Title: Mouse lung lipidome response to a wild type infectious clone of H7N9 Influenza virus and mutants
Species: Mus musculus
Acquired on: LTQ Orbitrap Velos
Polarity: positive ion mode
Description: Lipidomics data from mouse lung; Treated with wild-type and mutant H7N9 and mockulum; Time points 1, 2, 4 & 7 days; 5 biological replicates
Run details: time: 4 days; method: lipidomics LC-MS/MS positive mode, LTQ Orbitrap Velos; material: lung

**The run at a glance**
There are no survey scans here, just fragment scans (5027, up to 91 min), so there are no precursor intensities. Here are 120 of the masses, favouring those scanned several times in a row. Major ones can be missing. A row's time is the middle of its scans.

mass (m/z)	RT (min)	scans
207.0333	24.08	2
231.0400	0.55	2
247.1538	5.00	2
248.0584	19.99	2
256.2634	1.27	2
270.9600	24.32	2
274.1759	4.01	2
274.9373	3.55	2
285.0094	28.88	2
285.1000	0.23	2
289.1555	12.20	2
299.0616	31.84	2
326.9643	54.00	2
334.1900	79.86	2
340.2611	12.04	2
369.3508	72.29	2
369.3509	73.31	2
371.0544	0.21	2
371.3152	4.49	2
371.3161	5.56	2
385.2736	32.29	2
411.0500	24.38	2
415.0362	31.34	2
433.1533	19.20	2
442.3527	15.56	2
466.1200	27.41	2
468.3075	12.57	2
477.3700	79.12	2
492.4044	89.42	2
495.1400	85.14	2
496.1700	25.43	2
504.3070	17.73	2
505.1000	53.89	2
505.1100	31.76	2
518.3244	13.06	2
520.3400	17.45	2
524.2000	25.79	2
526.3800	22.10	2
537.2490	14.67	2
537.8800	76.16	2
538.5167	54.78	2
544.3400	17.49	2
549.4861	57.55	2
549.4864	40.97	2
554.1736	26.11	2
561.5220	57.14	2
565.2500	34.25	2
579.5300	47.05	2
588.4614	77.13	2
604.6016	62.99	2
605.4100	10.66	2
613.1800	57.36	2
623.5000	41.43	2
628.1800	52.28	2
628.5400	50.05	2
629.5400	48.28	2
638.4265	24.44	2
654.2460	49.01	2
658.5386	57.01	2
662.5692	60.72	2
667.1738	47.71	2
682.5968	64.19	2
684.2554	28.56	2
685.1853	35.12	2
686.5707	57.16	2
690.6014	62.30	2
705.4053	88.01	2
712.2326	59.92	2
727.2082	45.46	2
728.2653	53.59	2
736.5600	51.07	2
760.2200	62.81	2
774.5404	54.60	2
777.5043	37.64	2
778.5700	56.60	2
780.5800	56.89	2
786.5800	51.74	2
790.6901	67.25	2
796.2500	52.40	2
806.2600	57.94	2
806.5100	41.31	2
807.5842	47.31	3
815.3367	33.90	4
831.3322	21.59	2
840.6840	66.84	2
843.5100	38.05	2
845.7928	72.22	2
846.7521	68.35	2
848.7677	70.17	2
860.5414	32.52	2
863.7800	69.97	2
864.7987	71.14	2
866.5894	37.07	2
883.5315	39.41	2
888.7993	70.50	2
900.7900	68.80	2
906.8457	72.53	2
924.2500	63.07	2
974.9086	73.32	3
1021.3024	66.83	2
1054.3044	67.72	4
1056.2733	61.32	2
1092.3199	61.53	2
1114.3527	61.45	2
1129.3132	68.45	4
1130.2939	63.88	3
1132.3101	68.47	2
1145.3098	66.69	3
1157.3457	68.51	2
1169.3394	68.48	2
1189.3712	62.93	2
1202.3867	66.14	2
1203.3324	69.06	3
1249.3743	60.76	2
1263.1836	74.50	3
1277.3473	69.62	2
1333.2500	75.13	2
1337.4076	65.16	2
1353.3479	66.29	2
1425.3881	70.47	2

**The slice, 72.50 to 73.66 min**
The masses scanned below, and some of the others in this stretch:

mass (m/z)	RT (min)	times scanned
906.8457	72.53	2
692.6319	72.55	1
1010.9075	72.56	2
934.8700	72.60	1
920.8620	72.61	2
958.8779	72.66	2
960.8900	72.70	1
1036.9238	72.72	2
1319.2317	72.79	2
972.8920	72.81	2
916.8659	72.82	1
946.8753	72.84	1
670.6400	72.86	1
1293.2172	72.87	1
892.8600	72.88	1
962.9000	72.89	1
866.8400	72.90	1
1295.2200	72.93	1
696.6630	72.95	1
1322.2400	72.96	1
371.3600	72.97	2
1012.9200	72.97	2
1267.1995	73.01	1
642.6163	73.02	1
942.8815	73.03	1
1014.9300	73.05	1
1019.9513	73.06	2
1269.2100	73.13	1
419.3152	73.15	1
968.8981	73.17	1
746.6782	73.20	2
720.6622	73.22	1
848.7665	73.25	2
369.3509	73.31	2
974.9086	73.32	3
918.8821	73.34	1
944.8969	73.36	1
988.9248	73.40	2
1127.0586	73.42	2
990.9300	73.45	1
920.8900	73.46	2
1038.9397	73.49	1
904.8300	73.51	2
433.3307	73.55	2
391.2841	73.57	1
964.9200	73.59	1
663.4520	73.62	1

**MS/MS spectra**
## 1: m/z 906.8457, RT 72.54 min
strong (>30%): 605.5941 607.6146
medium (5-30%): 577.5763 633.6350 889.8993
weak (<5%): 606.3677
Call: Composition C57H112NO6+; not identified further. This scan alone may not settle the call.

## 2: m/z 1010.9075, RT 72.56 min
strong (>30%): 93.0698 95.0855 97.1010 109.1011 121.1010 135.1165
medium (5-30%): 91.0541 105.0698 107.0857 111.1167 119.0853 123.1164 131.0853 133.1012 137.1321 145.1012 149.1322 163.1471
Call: Ion C65H120NO6+, likely [M+NH4]+ of C65H116O6; structure open.
Peak formulas, by exact mass:
m/z 163.1471 C12H19+
m/z 149.1322 C11H17+
m/z 145.1012 C11H13+
m/z 137.1321 C10H17+
m/z 135.1165 C10H15+
m/z 133.1012 C10H13+
m/z 131.0853 C10H11+
m/z 123.1164 C9H15+
m/z 121.1010 C9H13+
m/z 119.0853 C9H11+
m/z 111.1167 C8H15+
m/z 109.1011 C8H13+
m/z 107.0857 C8H11+
m/z 105.0698 C8H9+
m/z 97.1010 C7H13+
m/z 95.0855 C7H11+
m/z 93.0698 C7H9+
m/z 91.0541 C7H7+

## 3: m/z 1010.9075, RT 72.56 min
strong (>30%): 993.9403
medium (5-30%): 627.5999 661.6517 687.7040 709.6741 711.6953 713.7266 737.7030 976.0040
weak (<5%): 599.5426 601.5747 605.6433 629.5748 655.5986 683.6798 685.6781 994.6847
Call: Best ion formula, uncertain: C65H120NO6+. Some main peaks are unassigned, so the spectrum may be mixed.

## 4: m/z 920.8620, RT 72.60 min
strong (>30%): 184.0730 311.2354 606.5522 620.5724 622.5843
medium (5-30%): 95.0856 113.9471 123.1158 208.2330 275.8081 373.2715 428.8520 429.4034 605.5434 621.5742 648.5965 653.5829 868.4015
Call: Small ions: 95.0856 C7H11+. No formula scored well. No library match.

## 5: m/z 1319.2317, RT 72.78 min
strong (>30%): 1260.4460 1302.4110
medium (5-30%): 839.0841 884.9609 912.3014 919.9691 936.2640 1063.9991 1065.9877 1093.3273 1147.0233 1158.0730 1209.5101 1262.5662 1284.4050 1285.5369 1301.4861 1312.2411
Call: Best ion formula, uncertain: C90H160NO4+. This ion alone may not settle the call. Some main peaks are unassigned, so the spectrum may be mixed.

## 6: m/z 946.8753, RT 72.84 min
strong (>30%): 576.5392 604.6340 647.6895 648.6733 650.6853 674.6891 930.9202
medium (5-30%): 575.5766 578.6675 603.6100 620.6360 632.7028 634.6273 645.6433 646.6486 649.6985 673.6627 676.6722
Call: Best ion formula, uncertain: C60H116NO6+.

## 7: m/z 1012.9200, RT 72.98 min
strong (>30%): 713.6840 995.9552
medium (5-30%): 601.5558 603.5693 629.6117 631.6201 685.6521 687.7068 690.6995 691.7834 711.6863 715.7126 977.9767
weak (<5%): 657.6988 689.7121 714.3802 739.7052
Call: Best ion formula, uncertain: C65H122NO6+. This scan alone may not settle the call.

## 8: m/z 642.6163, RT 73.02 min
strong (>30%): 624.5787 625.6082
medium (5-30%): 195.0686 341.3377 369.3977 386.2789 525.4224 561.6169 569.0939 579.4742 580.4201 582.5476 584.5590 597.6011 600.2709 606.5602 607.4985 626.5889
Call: Best ion formula, uncertain: C43H80NO2+.

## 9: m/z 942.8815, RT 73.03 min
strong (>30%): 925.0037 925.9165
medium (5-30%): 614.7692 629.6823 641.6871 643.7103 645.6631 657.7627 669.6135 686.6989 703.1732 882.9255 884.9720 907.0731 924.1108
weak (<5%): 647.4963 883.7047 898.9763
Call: Best ion formula, uncertain: C61H116NO5+. This ion alone may not settle the call.

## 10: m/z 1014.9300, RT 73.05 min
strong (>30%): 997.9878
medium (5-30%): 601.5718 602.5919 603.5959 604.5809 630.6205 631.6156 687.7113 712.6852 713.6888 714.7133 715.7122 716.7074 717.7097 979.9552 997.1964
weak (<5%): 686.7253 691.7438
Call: Best ion formula, uncertain: C65H122NO6+. The selected precursor is its M+2 isotope peak.

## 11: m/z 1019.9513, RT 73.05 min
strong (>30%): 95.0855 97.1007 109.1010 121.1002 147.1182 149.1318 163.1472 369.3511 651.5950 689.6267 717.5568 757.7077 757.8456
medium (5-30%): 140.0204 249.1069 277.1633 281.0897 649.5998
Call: Small ions: 149.1318 C11H17+, 109.1010 C8H13+, 97.1007 C7H13+, 95.0855 C7H11+. No formula scored well. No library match.

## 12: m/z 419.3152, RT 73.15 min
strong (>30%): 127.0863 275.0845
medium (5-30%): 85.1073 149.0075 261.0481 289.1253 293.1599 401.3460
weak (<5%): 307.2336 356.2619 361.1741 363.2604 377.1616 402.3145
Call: Composition C26H43O4+; not identified further. This scan alone may not settle the call. Some main peaks are unassigned, so the spectrum may be mixed.

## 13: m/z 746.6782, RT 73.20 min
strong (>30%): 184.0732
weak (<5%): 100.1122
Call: Candidate ion formulas, none certain: C44H93NO5P+, score 0.13. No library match.

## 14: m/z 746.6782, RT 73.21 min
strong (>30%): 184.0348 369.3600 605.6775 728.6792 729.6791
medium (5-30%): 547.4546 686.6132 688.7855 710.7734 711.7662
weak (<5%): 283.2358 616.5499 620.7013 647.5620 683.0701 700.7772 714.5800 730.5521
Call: Best ion formula, uncertain: C51H88NO2+.
Peak formulas, by exact mass:
m/z 729.6791 C51H87NO+•

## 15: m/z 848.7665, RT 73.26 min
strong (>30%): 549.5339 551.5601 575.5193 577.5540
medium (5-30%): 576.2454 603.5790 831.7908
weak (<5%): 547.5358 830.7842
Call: Best ion formula, uncertain: C53H102NO6+. This scan alone may not settle the call.

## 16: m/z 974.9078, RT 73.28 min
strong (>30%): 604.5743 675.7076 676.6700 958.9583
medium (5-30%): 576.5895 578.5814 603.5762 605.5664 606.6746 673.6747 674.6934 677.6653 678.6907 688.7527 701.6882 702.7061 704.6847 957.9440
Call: Best ion formula, uncertain: C62H120NO6+.

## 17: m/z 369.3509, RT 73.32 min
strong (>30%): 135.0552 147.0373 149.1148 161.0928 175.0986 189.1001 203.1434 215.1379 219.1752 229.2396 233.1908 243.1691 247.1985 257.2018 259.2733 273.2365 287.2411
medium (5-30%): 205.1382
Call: Composition C27H45+; not identified further. This scan alone may not settle the call. Some main peaks are unassigned, so the spectrum may be mixed.

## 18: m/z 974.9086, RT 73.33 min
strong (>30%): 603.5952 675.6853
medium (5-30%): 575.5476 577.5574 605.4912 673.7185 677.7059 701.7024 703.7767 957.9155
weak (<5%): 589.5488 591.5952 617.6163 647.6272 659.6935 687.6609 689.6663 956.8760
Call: Best ion formula, uncertain: C62H120NO6+.

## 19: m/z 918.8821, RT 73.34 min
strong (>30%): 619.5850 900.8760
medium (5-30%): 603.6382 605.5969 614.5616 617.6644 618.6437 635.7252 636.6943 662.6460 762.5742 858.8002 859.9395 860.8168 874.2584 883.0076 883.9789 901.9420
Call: Tentatively CCCCCCC=CCCCCCCCC(=O)OCCCCCCCCCCCCCCCCCCCCC(=O)NC(CO)C(O)CCCCCCCCCCCCCCCCCCC or a related isomer (C59H115NO5, [M+H]+).

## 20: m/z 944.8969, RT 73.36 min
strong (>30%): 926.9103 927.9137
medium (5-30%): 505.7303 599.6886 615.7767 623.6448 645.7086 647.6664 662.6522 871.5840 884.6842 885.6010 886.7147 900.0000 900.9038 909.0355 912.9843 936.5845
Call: Best ion formula, uncertain: C61H118NO5+. This scan alone may not settle the call. Some main peaks are unassigned, so the spectrum may be mixed.

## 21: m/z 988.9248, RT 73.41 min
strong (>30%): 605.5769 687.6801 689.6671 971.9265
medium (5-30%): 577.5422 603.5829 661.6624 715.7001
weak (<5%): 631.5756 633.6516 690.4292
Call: Best ion formula, uncertain: C63H122NO6+. This scan alone may not settle the call.
Peak formulas, by exact mass:
m/z 971.9265 C63H121NO5+•
m/z 633.6516 C43H85O2+

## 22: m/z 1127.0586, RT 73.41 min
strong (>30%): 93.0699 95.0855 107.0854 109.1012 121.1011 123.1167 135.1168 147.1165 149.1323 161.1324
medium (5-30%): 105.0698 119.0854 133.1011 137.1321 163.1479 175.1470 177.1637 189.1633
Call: Best ion formula, uncertain: C80H136NO+.
Peak formulas, by exact mass:
m/z 189.1633 C14H21+
m/z 177.1637 C13H21+
m/z 163.1479 C12H19+
m/z 161.1324 C12H17+
m/z 149.1323 C11H17+
m/z 147.1165 C11H15+
m/z 137.1321 C10H17+
m/z 135.1168 C10H15+
m/z 133.1011 C10H13+
m/z 123.1167 C9H15+
m/z 121.1011 C9H13+
m/z 119.0854 C9H11+
m/z 109.1012 C8H13+
m/z 107.0854 C8H11+
m/z 105.0698 C8H9+
m/z 95.0855 C7H11+
m/z 93.0699 C7H9+
Candidates for C80H132O [M+NH4]+, with the chance of each:
Dolichol-16, CC(C)=CCCC(C)=CCCC(C)=CCCC(C)=CCCC(C)=CCCC(C)=CCCC(C)=CCCC(C)=CCCC(C)=CCCC(C)=CCCC(C)=CCCC(C)=CCCC(C)=CCCC(C)=CCCC(C)=CCCC(C)CCO (0.29)
none of these (0.71)

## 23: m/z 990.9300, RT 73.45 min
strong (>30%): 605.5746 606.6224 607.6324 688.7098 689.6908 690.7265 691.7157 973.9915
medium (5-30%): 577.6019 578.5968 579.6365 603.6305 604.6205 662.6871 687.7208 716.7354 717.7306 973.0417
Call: Best ion formula, uncertain: C63H122NO6+. The selected precursor is its M+2 isotope peak.

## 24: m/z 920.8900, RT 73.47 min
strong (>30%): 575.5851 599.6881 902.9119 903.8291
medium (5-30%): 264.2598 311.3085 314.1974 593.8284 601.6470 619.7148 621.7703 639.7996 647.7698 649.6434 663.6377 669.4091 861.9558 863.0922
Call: Best ion formula, uncertain: C59H116NO5+. The selected precursor is its M+2 isotope peak.

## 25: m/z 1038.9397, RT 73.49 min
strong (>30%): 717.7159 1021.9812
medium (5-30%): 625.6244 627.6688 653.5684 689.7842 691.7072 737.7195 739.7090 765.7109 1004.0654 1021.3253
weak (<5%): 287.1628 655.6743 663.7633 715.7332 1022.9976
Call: Best ion formula, uncertain: C67H124NO6+.

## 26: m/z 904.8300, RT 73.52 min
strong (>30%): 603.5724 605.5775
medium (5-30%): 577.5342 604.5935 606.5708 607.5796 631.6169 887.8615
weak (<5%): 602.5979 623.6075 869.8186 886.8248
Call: Best ion formula, uncertain: C57H110NO6+.

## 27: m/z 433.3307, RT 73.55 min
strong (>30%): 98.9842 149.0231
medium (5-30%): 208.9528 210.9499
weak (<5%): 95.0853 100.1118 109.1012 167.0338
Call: Best ion formula, uncertain: C27H45O4+. Some main peaks are unassigned, so the spectrum may be mixed.

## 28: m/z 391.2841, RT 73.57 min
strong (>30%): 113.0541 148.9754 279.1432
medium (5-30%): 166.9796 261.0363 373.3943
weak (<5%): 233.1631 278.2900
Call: Best ion formula, uncertain: C24H39O4+. This scan alone may not settle the call. Some main peaks are unassigned, so the spectrum may be mixed.

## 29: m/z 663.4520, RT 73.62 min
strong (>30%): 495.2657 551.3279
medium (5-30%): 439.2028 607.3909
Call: Likely Tris(2,4-di-tert-butylphenyl)phosphate, CC(C)(C)c1ccc(OP(=O)(Oc2ccc(C(C)(C)C)cc2C(C)(C)C)Oc2ccc(C(C)(C)C)cc2C(C)(C)C)c(C(C)(C)C)c1 (C42H63O4P, [M+H]+).
Peak formulas, by exact mass:
m/z 607.3909 C38H56O4P+ (C4H8 lost)
m/z 551.3279 C34H48O4P+
m/z 495.2657 C30H40O4P+
m/z 439.2028 C26H32O4P+
Candidates for C42H63O4P [M+H]+, with the chance of each:
Tris(2,4-di-tert-butylphenyl)phosphate, CC(C)(C)c1ccc(OP(=O)(Oc2ccc(C(C)(C)C)cc2C(C)(C)C)Oc2ccc(C(C)(C)C)cc2C(C)(C)C)c(C(C)(C)C)c1 (0.80)
tris(3,5-ditert-butylphenyl) phosphate, CC(C)(C)c1cc(OP(=O)(Oc2cc(C(C)(C)C)cc(C(C)(C)C)c2)Oc2cc(C(C)(C)C)cc(C(C)(C)C)c2)cc(C(C)(C)C)c1 (0.04)
none of these (0.16)

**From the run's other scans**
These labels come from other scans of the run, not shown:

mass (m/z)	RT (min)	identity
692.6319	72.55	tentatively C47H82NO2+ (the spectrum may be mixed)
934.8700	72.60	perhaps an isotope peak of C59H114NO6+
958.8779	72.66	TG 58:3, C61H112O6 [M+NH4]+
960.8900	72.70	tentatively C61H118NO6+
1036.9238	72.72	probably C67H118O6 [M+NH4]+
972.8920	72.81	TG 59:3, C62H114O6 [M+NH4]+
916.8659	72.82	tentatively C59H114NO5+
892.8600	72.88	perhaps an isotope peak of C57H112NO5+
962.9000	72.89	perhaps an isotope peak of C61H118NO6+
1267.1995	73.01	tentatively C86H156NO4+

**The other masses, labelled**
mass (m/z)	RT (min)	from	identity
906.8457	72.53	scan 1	probably C57H112NO6+
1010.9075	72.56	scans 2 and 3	probably C65H116O6 [M+NH4]+
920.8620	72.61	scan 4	unknown
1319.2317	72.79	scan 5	tentatively C90H160NO4+ (the spectrum may be mixed)
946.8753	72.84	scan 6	tentatively C60H116NO6+
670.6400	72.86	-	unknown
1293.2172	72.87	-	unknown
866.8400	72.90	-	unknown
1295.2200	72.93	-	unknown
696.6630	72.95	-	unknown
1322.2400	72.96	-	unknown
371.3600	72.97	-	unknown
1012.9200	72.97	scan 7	tentatively C65H122NO6+
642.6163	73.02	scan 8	tentatively C43H80NO2+
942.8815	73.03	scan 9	tentatively C61H116NO5+
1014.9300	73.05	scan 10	perhaps an isotope peak of C65H122NO6+
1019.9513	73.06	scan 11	unknown
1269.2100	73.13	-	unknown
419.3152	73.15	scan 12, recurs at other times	probably C26H43O4+ (the spectrum may be mixed) (perhaps background, or a peak's tail)
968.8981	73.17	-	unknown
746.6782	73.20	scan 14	tentatively C51H88NO2+
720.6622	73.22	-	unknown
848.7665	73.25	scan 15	tentatively C53H102NO6+
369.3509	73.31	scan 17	probably C27H45+ (the spectrum may be mixed)
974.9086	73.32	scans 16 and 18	tentatively C62H120NO6+
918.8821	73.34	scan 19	tentatively CCCCCCC=CCCCCCCCC(=O)OCCCCCCCCCCCCCCCCCCCCC(=O)NC(CO)C(O)CCCCCCCCCCCCCCCCCCC or an isomer, C59H115NO5 [M+H]+
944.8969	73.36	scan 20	tentatively C61H118NO5+ (the spectrum may be mixed)
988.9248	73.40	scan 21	tentatively C63H122NO6+
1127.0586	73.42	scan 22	tentatively C80H136NO+
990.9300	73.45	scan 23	perhaps an isotope peak of C63H122NO6+
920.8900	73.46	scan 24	perhaps an isotope peak of C59H116NO5+
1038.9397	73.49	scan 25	tentatively C67H124NO6+
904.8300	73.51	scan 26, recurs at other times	tentatively C57H110NO6+ (perhaps background, or a peak's tail)
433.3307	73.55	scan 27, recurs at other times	tentatively C27H45O4+ (the spectrum may be mixed) (perhaps background, or a peak's tail)
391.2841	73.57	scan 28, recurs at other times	tentatively C24H39O4+ (the spectrum may be mixed) (perhaps background, or a peak's tail)
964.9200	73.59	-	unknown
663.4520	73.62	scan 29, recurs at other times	likely Tris(2,4-di-tert-butylphenyl)phosphate, C42H63O4P [M+H]+, usually a lab contaminant (perhaps background, or a peak's tail)